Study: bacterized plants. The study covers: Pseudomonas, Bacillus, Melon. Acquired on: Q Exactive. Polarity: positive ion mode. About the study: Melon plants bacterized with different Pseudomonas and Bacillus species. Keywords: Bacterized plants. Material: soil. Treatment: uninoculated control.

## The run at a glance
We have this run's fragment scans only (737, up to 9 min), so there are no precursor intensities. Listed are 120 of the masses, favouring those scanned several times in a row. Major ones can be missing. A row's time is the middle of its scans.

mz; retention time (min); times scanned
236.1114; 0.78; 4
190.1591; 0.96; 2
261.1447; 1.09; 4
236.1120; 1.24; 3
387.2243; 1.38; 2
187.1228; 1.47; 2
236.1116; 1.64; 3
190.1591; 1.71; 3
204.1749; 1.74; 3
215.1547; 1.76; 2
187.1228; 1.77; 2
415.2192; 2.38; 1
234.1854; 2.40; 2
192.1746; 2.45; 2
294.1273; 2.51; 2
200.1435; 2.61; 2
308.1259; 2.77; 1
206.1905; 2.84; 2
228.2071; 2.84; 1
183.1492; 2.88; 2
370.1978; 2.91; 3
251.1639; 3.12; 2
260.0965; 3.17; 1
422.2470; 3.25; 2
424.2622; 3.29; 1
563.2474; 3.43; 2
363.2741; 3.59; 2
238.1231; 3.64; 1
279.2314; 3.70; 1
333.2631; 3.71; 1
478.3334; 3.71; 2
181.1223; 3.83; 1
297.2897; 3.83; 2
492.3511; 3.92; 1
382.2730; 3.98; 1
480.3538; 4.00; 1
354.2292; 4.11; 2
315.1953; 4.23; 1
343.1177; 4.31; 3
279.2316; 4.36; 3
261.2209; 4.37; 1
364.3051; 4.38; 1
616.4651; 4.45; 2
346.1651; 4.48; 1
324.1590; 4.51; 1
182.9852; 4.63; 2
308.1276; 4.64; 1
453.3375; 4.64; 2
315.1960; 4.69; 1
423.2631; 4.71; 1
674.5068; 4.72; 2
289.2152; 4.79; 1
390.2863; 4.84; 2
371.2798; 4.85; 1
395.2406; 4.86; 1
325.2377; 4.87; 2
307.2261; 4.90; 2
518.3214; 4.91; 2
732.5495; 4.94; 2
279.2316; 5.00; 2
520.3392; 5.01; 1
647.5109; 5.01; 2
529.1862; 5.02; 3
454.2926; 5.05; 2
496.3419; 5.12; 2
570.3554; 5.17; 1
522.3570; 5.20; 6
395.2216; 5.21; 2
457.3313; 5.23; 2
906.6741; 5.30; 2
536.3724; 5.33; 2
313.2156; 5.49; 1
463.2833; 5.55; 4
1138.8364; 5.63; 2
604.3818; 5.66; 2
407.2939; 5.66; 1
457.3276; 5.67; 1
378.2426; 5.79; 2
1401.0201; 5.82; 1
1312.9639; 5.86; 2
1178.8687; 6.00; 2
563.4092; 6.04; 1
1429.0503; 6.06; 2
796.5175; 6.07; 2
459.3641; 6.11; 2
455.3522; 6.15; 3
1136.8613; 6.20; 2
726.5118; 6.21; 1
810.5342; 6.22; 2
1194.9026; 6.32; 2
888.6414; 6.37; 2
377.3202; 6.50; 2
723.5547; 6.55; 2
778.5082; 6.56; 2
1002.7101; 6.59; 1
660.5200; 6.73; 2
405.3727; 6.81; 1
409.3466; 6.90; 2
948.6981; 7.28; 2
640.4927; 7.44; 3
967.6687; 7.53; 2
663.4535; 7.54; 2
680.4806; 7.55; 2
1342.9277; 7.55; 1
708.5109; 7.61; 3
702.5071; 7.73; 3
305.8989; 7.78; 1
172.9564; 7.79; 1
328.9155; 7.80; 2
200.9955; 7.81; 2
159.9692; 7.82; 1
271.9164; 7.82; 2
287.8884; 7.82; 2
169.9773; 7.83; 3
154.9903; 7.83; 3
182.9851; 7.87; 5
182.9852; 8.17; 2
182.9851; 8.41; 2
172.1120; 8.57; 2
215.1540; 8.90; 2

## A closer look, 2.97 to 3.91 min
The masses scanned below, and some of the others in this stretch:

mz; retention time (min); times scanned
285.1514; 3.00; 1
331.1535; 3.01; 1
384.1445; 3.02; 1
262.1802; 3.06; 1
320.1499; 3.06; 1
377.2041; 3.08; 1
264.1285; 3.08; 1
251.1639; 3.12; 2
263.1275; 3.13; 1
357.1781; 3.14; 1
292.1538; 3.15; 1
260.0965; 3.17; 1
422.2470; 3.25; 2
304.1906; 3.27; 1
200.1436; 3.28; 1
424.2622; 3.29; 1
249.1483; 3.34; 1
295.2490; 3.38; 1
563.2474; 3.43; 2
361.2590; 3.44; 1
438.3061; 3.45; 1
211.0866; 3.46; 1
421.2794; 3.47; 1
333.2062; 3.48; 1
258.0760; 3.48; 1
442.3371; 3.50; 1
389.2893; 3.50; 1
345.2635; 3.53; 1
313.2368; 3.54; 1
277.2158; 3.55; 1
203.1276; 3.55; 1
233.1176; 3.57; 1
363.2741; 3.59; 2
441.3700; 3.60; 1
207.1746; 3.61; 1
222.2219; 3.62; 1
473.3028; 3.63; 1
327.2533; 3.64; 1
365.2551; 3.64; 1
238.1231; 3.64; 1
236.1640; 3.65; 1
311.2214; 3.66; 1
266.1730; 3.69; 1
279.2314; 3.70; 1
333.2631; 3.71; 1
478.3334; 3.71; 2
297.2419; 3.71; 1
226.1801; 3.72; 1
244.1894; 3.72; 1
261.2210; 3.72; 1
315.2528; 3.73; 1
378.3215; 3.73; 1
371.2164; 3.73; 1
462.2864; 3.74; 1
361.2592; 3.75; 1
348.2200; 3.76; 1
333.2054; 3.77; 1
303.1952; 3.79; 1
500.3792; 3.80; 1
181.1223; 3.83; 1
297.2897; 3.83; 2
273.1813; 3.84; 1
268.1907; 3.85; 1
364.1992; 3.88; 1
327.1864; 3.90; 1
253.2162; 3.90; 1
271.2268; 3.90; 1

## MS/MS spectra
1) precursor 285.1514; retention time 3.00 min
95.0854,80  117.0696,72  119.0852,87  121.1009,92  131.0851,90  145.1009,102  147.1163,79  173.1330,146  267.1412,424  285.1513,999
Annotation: Ion formula probably C15H25O3S+. (p = 0.69).
Annotated peaks:
  285.1513 = C15H25O3S+ (precursor)
  267.1412 = C15H23O2S+ loss of H2O
  173.1330 = C13H17+
  147.1163 = C11H15+
  145.1009 = C11H13+
  131.0851 = C10H11+
  119.0852 = C9H11+
  117.0696 = C9H9+
  95.0854 = C7H11+

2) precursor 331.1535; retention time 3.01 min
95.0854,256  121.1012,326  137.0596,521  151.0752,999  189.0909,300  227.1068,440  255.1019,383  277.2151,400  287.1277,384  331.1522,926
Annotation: Composition C19H23O5+; not identified further. (p = 1.00).
Annotated peaks:
  331.1522 = C19H23O5+ (precursor)
  287.1277 = C17H19O4+ loss of C2H4O
  255.1019 = C16H15O3+ loss of C3H8O2
  227.1068 = C15H15O2+
  189.0909 = C12H13O2+
  151.0752 = C9H11O2+
  137.0596 = C8H9O2+
  95.0854 = C7H11+

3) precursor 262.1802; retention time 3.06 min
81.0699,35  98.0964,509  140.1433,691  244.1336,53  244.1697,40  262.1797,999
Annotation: Composition C16H24NO2+; not identified further. (p = 1.00). Class: Benzene and substituted derivatives.
Annotated peaks:
  262.1797 = C16H24NO2+ (precursor)
  244.1697 = C16H22NO+ loss of H2O
  140.1433 = C9H18N+
  98.0964 = C6H12N+
  81.0699 = C6H9+

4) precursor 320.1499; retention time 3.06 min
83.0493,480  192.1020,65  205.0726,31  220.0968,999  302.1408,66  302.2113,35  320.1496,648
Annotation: Ion C17H22NO5+; neutral C17H21NO5, RDBE 8; structure open.
Annotated peaks:
  320.1496 = C17H22NO5+ (precursor)
  220.0968 = C12H14NO3+
  192.1020 = C11H14NO2+
  83.0493 = C5H7O+

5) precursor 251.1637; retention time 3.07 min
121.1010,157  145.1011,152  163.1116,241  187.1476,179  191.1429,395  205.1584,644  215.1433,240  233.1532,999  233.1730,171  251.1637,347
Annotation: C15H23O3+; most likely C15H22O3 as [M+H]+. No structure assigned. (p = 0.89).
Annotated peaks:
  251.1637 = C15H23O3+ (precursor)
  233.1532 = C15H21O2+ loss of H2O
  215.1433 = C15H19O+ loss of 2 H2O
  205.1584 = C14H21O+ loss of CH2O2
  191.1429 = C13H19O+ loss of C2H4O2
  187.1476 = C14H19+ loss of CH2O2 + H2O
  163.1116 = C11H15O+ loss of C4H8O2
  145.1011 = C11H13+

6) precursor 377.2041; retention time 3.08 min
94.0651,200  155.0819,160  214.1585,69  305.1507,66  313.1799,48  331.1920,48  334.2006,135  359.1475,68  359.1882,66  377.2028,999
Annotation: Small ions: 94.0651 C6H8N+.

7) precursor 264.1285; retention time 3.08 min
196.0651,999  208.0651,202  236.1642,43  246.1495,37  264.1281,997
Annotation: C12H18N5S+; most likely C12H17N5S as [M+H]+. No structure assigned. (p = 0.98).
Ranked candidates for C12H17N5S [M+H]+:
  CSc1nc(NCC=C(C)C)c2ncn(C)c2n1 13%
  CSc1nc(NCC=C(C)C)c2c(ncn2C)n1 6%
  something else 81%
Annotated peaks:
  264.1281 = C12H18N5S+ (precursor)
  208.0651 = C8H10N5S+ loss of C4H8
  196.0651 = C7H10N5S+ loss of C5H8

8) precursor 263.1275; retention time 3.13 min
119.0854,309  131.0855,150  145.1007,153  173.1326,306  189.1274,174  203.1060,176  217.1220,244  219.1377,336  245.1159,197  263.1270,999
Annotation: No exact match. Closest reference: a known compound, CC(C(=O)O)=C1CCC2(C)CCC(=O)C(C)C2C1=O ([M+H]+ 265.1434), shifted by -2.0157 (-H2). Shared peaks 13, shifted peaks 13. Likely C15H18O4, observed as [M+H]+. The scaffold is a hypothesis.
Annotated peaks:
  263.1270 = C15H19O4+ (precursor)
  245.1159 = C15H17O3+ loss of H2O
  219.1377 = C14H19O2+ loss of CO2
  217.1220 = C14H17O2+ loss of CH2O2
  203.1060 = C13H15O2+ loss of C2H4O2
  189.1274 = C13H17O+ loss of C2H2O3
  173.1326 = C13H17+ loss of C2H2O4
  145.1007 = C11H13+
  131.0855 = C10H11+
  119.0854 = C9H11+

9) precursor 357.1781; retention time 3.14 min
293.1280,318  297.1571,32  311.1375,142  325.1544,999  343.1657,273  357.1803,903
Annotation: C20H25N2O4+; most likely C20H24N2O4 as [M+H]+. No structure assigned. (p = 0.78).
Ranked candidates for C20H24N2O4 [M+H]+:
  COC(=O)c1cncc(CCC(C)c2cncc(C(=O)OC)c2C)c1C 25%
  something else 75%
Annotated peaks:
  357.1803 = C20H25N2O4+ (precursor)
  343.1657 = C19H23N2O4+ loss of CH2
  325.1544 = C19H21N2O3+ loss of CH4O
  311.1375 = C18H19N2O3+ loss of C2H6O
  293.1280 = C18H17N2O2+

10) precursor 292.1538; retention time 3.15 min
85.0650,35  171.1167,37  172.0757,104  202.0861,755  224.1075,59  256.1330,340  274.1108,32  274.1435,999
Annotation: C16H22NO4+; most likely C16H21NO4 as [M+H]+. No structure assigned. (p = 0.99). Class: Quinolines and derivatives.
Ranked candidates for C16H21NO4 [M+H]+:
  Edulinine, COc1c(CC(O)C(C)(C)O)c(=O)n(C)c2ccccc12 48%
  something else 52%
Annotated peaks:
  274.1435 = C16H20NO3+ loss of H2O
  256.1330 = C16H18NO2+ loss of 2 H2O
  224.1075 = C15H14NO+
  202.0861 = C12H12NO2+ loss of C4H10O2
  172.0757 = C11H10NO+

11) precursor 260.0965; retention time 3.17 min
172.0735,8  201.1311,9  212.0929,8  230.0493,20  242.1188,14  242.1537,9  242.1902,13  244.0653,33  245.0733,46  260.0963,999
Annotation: C12H14N5S+; most likely C12H13N5S as [M+H]+. No structure assigned. (p = 0.75).
Ranked candidates for C12H13N5S [M+H]+:
  CSc1cc(-c2cnc(C=CC(C)=N)[nH]2)ncn1 7%
  CSc1nc2[nH]c3c(c2c2ncnn12)CCCC3 5%
  something else 88%
Annotated peaks:
  260.0963 = C12H14N5S+ (precursor)
  245.0733 = C11H11N5S+•
  244.0653 = C11H10N5S+ loss of CH4
  230.0493 = C10H8N5S+ loss of C2H6
  212.0929 = C11H10N5+ loss of CH4S
  172.0735 = C9H8N4+•

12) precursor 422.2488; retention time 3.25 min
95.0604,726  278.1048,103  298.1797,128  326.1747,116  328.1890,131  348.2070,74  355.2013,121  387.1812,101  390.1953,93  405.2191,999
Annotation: Small ions: 95.0604 C5H7N2+. Ranked ion formulas (unconfirmed): C22H36N3O3S+ 0.08.

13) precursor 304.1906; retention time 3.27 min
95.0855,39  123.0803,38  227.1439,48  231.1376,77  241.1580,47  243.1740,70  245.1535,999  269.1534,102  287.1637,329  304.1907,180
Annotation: Composition C18H26NO3+; not identified further. (p = 0.98).
Annotated peaks:
  304.1907 = C18H26NO3+ (precursor)
  287.1637 = C18H23O3+ loss of NH3
  269.1534 = C18H21O2+ loss of H2O + NH3
  245.1535 = C16H21O2+ loss of C2H5NO
  243.1740 = C17H23O+ loss of CH3NO2
  241.1580 = C17H21O+ loss of CH5NO2
  231.1376 = C15H19O2+ loss of C3H7NO
  227.1439 = C16H19O+ loss of C2H7NO2

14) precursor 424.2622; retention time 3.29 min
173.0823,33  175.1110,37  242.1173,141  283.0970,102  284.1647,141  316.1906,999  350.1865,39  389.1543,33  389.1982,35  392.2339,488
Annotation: C25H34N3O3+; most likely C25H33N3O3 as [M+H]+. No structure assigned. (p = 0.82).
Annotated peaks:
  392.2339 = C24H30N3O2+ loss of CH4O
  316.1906 = C19H26NO3+
  284.1647 = C18H22NO2+
  283.0970 = C15H13N3O3+•
  242.1173 = C15H16NO2+

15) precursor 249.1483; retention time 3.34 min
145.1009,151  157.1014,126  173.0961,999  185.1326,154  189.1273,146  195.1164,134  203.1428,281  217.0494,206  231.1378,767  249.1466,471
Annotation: C15H21O3+; most likely C15H20O3 as [M+H]+. No structure assigned. (p = 0.86).
Annotated peaks:
  249.1466 = C15H21O3+ (precursor)
  231.1378 = C15H19O2+ loss of H2O
  203.1428 = C14H19O+ loss of CH2O2
  195.1164 = C15H15+ loss of 3 H2O
  189.1273 = C13H17O+ loss of C2H4O2
  185.1326 = C14H17+ loss of CH2O2 + H2O
  173.0961 = C12H13O+ loss of C3H8O2
  157.1014 = C12H13+ loss of C3H8O3
  145.1009 = C11H13+

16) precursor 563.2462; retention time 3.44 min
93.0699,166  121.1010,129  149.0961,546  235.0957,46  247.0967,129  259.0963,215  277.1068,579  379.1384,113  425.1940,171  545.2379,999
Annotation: [M+H]+ of C29H38O11, probably CC(C)Cc1cc(=O)c2c(O)cc(O)c(C3OC(CO)C(O)C(O)C3OC(=O)C3=CCC(C(C)(C)O)CC3)c2o1. (p = 0.71). Class: Benzopyrans.
Ranked candidates for C29H38O11 [M+H]+:
  CC(C)Cc1cc(=O)c2c(O)cc(O)c(C3OC(CO)C(O)C(O)C3OC(=O)C3=CCC(C(C)(C)O)CC3)c2o1 71%
  something else 29%
Annotated peaks:
  545.2379 = C29H37O10+ loss of H2O
  425.1940 = C25H29O6+
  379.1384 = C19H23O8+
  277.1068 = C15H17O5+
  259.0963 = C15H15O4+
  247.0967 = C14H15O4+
  235.0957 = C13H15O4+ (piece *c1c(O)cc(O)c2c(=O)cc(CC(C)C)oc12)
  149.0961 = C10H13O+
  93.0699 = C7H9+

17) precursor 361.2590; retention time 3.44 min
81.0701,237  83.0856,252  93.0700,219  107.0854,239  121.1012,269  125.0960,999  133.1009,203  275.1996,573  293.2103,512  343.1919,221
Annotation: C19H37O6+; most likely C19H36O6 as [M+H]+. No structure assigned. (p = 0.96). Class: Fatty Acyls.
Annotated peaks:
  293.2103 = C18H29O3+
  275.1996 = C18H27O2+
  133.1009 = C10H13+
  125.0960 = C8H13O+
  107.0854 = C8H11+
  93.0700 = C7H9+
  83.0856 = C6H11+
  81.0701 = C6H9+

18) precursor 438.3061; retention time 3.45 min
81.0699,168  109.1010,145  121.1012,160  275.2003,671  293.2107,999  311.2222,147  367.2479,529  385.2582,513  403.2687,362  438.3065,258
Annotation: Ion formula probably C21H44NO8+. This ion alone may not settle the call. (p = 0.84).
Annotated peaks:
  438.3065 = C21H44NO8+ (precursor)
  403.2687 = C21H39O7+ loss of H2O + NH3
  385.2582 = C21H37O6+ loss of 2 H2O + NH3
  367.2479 = C21H35O5+
  311.2222 = C18H31O4+
  293.2107 = C18H29O3+
  275.2003 = C18H27O2+
  109.1010 = C8H13+
  81.0699 = C6H9+

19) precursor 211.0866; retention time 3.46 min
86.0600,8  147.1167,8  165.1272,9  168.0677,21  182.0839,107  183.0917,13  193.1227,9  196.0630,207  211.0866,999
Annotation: C13H11N2O+; most likely C13H10N2O as [M+H]+. No structure assigned. (p = 0.99). Class: Diazanaphthalenes.
Ranked candidates for C13H10N2O [M+H]+:
  1-Methoxyphenazine, COc1cccc2nc3ccccc3nc12 46%
  Pyocyanin, C[n+]1c2ccccc2nc2c([O-])cccc21 8%
  something else 46%
Annotated peaks:
  211.0866 = C13H11N2O+ (precursor)
  196.0630 = C12H8N2O+•
  183.0917 = C12H11N2+ loss of CO
  182.0839 = C12H10N2+•
  168.0677 = C11H8N2+•

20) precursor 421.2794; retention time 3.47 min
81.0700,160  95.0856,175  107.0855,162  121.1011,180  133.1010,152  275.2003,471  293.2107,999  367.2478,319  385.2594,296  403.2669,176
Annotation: Tentatively the lipid MG 18:1;O4 (C21H40O8, [M+H]+). (p = 0.71).
Annotated peaks:
  403.2669 = C21H39O7+ loss of H2O
  385.2594 = C21H37O6+ loss of 2 H2O
  367.2478 = C21H35O5+ loss of 3 H2O
  293.2107 = C18H29O3+
  275.2003 = C18H27O2+
  133.1010 = C10H13+
  107.0855 = C8H11+
  95.0856 = C7H11+
  81.0700 = C6H9+

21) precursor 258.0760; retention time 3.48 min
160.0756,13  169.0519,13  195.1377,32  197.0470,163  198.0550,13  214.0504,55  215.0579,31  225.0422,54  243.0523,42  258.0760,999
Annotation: C14H12NO4+; most likely C14H11NO4 as [M+H]+. No structure assigned. (p = 0.96).
Ranked candidates for C14H11NO4 [M+H]+:
  COc1ccc2c(c1OC)C(=O)c1c[nH]cc1C2=O (in silico) 14%
  COc1ccc2c(c1OC)C(=CC#N)C=C(O)C2=O 12%
  something else 74%
Annotated peaks:
  258.0760 = C14H12NO4+ (precursor)
  243.0523 = C13H9NO4+•
  225.0422 = C13H7NO3+•
  215.0579 = C12H9NO3+•
  214.0504 = C12H8NO3+ loss of C2H4O
  198.0550 = C12H8NO2+ loss of C2H4O2
  197.0470 = C12H7NO2+•
  160.0756 = C10H10NO+ loss of C4H2O3

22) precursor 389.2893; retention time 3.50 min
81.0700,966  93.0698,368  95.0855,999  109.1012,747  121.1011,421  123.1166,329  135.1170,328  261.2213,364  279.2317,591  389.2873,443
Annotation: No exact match. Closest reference: MG 18:2 ([M+H]+ 355.2843), shifted by +34.0055 (+H2O2). (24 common, 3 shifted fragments) Formula C21H40O6, [M+H]+. Suggests two hydroxyls across a double bond. The link is tentative.
Annotated peaks:
  389.2873 = C21H41O6+ (precursor)
  279.2317 = C18H31O2+
  135.1170 = C10H15+
  123.1166 = C9H15+
  109.1012 = C8H13+
  95.0855 = C7H11+
  93.0698 = C7H9+
  81.0700 = C6H9+

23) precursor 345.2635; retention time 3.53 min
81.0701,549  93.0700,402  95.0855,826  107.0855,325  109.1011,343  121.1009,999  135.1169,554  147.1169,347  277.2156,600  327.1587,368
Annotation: Tentatively the lipid FA 18:1;O3 methyl ester (C19H36O5, [M+H]+). (p = 0.50).
Annotated peaks:
  277.2156 = C18H29O2+
  147.1169 = C11H15+
  135.1169 = C10H15+
  109.1011 = C8H13+
  107.0855 = C8H11+
  95.0855 = C7H11+
  93.0700 = C7H9+
  81.0701 = C6H9+

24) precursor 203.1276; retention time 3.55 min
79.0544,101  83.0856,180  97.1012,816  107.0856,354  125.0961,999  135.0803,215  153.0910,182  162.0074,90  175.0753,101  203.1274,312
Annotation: Tentatively COC(=O)CCCCCCCC(=O)O (C10H18O4, [M+H]+). (p = 0.63).
Ranked candidates for C10H18O4 [M+H]+:
  COC(=O)CCCCCCCC(=O)O 63%
  Sebacic acid, O=C(O)CCCCCCCCC(=O)O 9%
  something else 28%
Annotated peaks:
  203.1274 = C10H19O4+ (precursor)
  153.0910 = C9H13O2+
  135.0803 = C9H11O+
  125.0961 = C8H13O+ loss of C2H6O3
  107.0856 = C8H11+
  97.1012 = C7H13+
  83.0856 = C6H11+
  79.0544 = C6H7+

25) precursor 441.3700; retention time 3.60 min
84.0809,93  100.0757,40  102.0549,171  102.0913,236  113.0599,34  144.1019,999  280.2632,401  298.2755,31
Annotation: Small ions: 102.0549 C4H8NO2+, 84.0809 C5H10N+. Ranked ion formulas (unconfirmed): C25H49N2O4+ 0.50.

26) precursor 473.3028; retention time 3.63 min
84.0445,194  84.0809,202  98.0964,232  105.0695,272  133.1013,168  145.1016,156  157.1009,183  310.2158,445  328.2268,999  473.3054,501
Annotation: Small ions: 157.1009 C12H13+, 145.1016 C11H13+, 133.1013 C10H13+, 105.0695 C8H9+, 98.0964 C6H12N+, 84.0809 C5H10N+, 84.0445 C4H6NO+. Possible markers: 84.0809 (lysine or pipecolate immonium), 84.0445 (glutamate or glutamine fragment). Ranked ion formulas (unconfirmed): C27H41N2O5+ 0.11.

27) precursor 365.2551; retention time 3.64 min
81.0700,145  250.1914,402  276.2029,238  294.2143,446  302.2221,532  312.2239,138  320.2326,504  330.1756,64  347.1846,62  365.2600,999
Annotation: Neutral losses: CH3NO to 320.2326. Small ions: 81.0700 C6H9+.

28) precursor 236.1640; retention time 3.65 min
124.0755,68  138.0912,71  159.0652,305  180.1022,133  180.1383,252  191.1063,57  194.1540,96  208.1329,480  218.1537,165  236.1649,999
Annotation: C14H22NO2+; most likely C14H21NO2 as [M+H]+. No structure assigned. (p = 0.79).
Annotated peaks:
  236.1649 = C14H22NO2+ (precursor)
  218.1537 = C14H20NO+ loss of H2O
  208.1329 = C12H18NO2+ loss of C2H4
  194.1540 = C12H20NO+ loss of C2H2O
  191.1063 = C12H15O2+ loss of C2H7N
  180.1383 = C11H18NO+ loss of C3H4O
  180.1022 = C10H14NO2+ loss of C4H8
  138.0912 = C8H12NO+ loss of C6H10O
  124.0755 = C7H10NO+

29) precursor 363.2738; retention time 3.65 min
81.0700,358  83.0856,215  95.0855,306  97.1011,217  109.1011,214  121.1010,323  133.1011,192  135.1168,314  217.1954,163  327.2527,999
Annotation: Likely the lipid MG 16:0;O2 (C19H38O6, [M+H]+). (p = 0.73).
Annotated peaks:
  327.2527 = C19H35O4+ loss of 2 H2O
  217.1954 = C16H25+
  135.1168 = C10H15+
  133.1011 = C10H13+
  109.1011 = C8H13+
  97.1011 = C7H13+
  95.0855 = C7H11+
  83.0856 = C6H11+
  81.0700 = C6H9+

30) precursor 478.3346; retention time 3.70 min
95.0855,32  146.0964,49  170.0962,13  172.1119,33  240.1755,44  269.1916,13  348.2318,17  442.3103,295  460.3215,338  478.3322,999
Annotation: Ranked ion formulas (unconfirmed): C31H44NO3+ 0.68. Assuming C31H44NO3+: peaks explained: 460.3215 C31H42NO2+, 442.3103 C31H40NO+, 348.2318 C24H30NO+, 240.1755 C17H22N+, 172.1119 C12H14N+, 146.0964 C10H12N+, 95.0855 C7H11+.

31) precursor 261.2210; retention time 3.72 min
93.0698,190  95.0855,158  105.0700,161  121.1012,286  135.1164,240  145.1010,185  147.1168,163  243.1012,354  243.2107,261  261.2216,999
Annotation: Composition C18H29O+; not identified further. (p = 1.00).
Annotated peaks:
  261.2216 = C18H29O+ (precursor)
  243.2107 = C18H27+ loss of H2O
  147.1168 = C11H15+
  145.1010 = C11H13+
  135.1164 = C10H15+
  105.0700 = C8H9+
  95.0855 = C7H11+
  93.0698 = C7H9+

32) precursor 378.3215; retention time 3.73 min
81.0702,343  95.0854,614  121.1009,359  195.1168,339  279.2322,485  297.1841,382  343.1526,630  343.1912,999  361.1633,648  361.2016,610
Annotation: Small ions: 95.0854 C7H11+, 81.0702 C6H9+.

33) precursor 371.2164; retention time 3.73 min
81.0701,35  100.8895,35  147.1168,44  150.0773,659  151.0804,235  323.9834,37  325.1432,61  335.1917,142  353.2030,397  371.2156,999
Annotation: Small ions: 147.1168 C11H15+, 81.0701 C6H9+.

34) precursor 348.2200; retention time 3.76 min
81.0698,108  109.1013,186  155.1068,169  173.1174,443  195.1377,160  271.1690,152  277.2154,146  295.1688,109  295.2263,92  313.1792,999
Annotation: Small ions: 109.1013 C8H13+, 81.0698 C6H9+.

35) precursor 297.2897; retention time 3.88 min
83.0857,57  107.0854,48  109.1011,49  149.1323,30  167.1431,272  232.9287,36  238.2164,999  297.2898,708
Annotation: Composition C18H37N2O+; not identified further. (p = 1.00).
Annotated peaks:
  297.2898 = C18H37N2O+ (precursor)
  238.2164 = C15H28NO+ loss of C3H9N
  167.1431 = C11H19O+
  109.1011 = C8H13+
  107.0854 = C8H11+
  83.0857 = C6H11+

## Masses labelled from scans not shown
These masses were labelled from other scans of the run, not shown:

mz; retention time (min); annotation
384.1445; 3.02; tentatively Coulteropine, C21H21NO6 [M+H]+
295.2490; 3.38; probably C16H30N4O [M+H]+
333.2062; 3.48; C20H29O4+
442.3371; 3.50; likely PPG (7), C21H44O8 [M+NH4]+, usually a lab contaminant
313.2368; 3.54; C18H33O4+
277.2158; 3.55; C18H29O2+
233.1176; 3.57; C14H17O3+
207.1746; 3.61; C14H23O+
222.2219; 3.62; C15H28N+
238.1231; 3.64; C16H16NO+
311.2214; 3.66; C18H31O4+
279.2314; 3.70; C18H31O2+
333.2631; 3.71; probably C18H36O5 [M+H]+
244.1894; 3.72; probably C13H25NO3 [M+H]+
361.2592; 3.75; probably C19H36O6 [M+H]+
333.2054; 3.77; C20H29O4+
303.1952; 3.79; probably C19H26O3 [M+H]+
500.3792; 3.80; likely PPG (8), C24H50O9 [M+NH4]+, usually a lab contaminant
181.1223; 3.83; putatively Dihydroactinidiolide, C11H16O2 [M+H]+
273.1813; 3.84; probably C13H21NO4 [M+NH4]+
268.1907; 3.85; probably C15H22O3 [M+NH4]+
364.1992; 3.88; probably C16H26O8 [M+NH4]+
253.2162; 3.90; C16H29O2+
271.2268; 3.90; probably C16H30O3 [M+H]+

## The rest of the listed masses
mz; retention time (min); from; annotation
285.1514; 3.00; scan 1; tentatively C15H25O3S+
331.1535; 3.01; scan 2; C19H23O5+
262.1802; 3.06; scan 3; C16H24NO2+
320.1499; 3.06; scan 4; C17H22NO5+
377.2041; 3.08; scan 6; not assigned
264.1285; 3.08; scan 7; probably C12H17N5S [M+H]+
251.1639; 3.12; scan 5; probably C15H22O3 [M+H]+
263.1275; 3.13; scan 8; probably C15H18O4 [M+H]+
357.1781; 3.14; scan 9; probably C20H24N2O4 [M+H]+
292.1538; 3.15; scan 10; probably C16H21NO4 [M+H]+
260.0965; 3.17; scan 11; probably C12H13N5S [M+H]+
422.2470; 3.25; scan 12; not assigned
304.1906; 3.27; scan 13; C18H26NO3+
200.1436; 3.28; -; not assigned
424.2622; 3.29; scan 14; probably C25H33N3O3 [M+H]+
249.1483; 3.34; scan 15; probably C15H20O3 [M+H]+
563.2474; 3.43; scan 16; likely CC(C)Cc1cc(=O)c2c(O)cc(O)c(C3OC(CO)C(O)C(O)C3OC(=O)C3=CCC(C(C)(C)O)CC3)c2o1, C29H38O11 [M+H]+
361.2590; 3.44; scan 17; probably C19H36O6 [M+H]+
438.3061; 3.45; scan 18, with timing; probably [M+NH4]+ of the molecule that gives 421.2794 (tentatively MG 18:1;O4)
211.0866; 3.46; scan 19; probably C13H10N2O [M+H]+
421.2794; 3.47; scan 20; tentatively MG 18:1;O4, C21H40O8 [M+H]+
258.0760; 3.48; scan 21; probably C14H11NO4 [M+H]+
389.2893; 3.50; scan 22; probably C21H40O6 [M+H]+
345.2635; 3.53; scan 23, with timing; tentatively FA 18:1;O3 methyl ester, C19H36O5 [M+H]+, though it may just be [M+H-H2O]+ of the molecule that gives 363.2741 (likely MG 16:0;O2)
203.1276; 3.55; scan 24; tentatively COC(=O)CCCCCCCC(=O)O, C10H18O4 [M+H]+
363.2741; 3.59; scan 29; likely MG 16:0;O2, C19H38O6 [M+H]+
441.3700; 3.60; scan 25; not assigned
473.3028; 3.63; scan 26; not assigned
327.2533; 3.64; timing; probably [M+H-2H2O]+ of the molecule that gives 363.2741 (likely MG 16:0;O2)
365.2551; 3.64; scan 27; not assigned
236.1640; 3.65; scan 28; probably C14H21NO2 [M+H]+
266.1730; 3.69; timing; probably [M+Na]+ of the molecule that gives 244.1894 (C13H25NO3)
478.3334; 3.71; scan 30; not assigned
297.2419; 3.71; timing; probably [M+H-2H2O]+ of the molecule that gives 333.2631 (C18H36O5)
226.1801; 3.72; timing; probably [M+H-H2O]+ of the molecule that gives 244.1894 (C13H25NO3)
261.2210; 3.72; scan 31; C18H29O+
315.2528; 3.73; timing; probably [M+H-H2O]+ of the molecule that gives 333.2631 (C18H36O5)
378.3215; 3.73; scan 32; not assigned
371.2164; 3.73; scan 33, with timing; probably [M+K]+ of the molecule that gives 333.2631 (C18H36O5)
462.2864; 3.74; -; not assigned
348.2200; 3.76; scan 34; not assigned
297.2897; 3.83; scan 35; C18H37N2O+
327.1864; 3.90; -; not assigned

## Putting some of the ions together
- At 3.47 min, 2 masses probably come from one molecule, tentatively MG 18:1;O4 (C21H40O8): 421.2794 [M+H]+ and 438.3061 [M+NH4]+.
- At 3.59 min, 2 masses probably come from one molecule, likely MG 16:0;O2 (C19H38O6): 363.2741 [M+H]+ and 327.2533 [M+H-2H2O]+.
- At 3.71 min, 4 masses probably come from one molecule, C18H36O5: 333.2631 [M+H]+, 371.2164 [M+K]+, 315.2528 [M+H-H2O]+ and 297.2419 [M+H-2H2O]+.
- At 3.72 min, 3 masses probably come from one molecule, C13H25NO3: 244.1894 [M+H]+, 266.1730 [M+Na]+ and 226.1801 [M+H-H2O]+.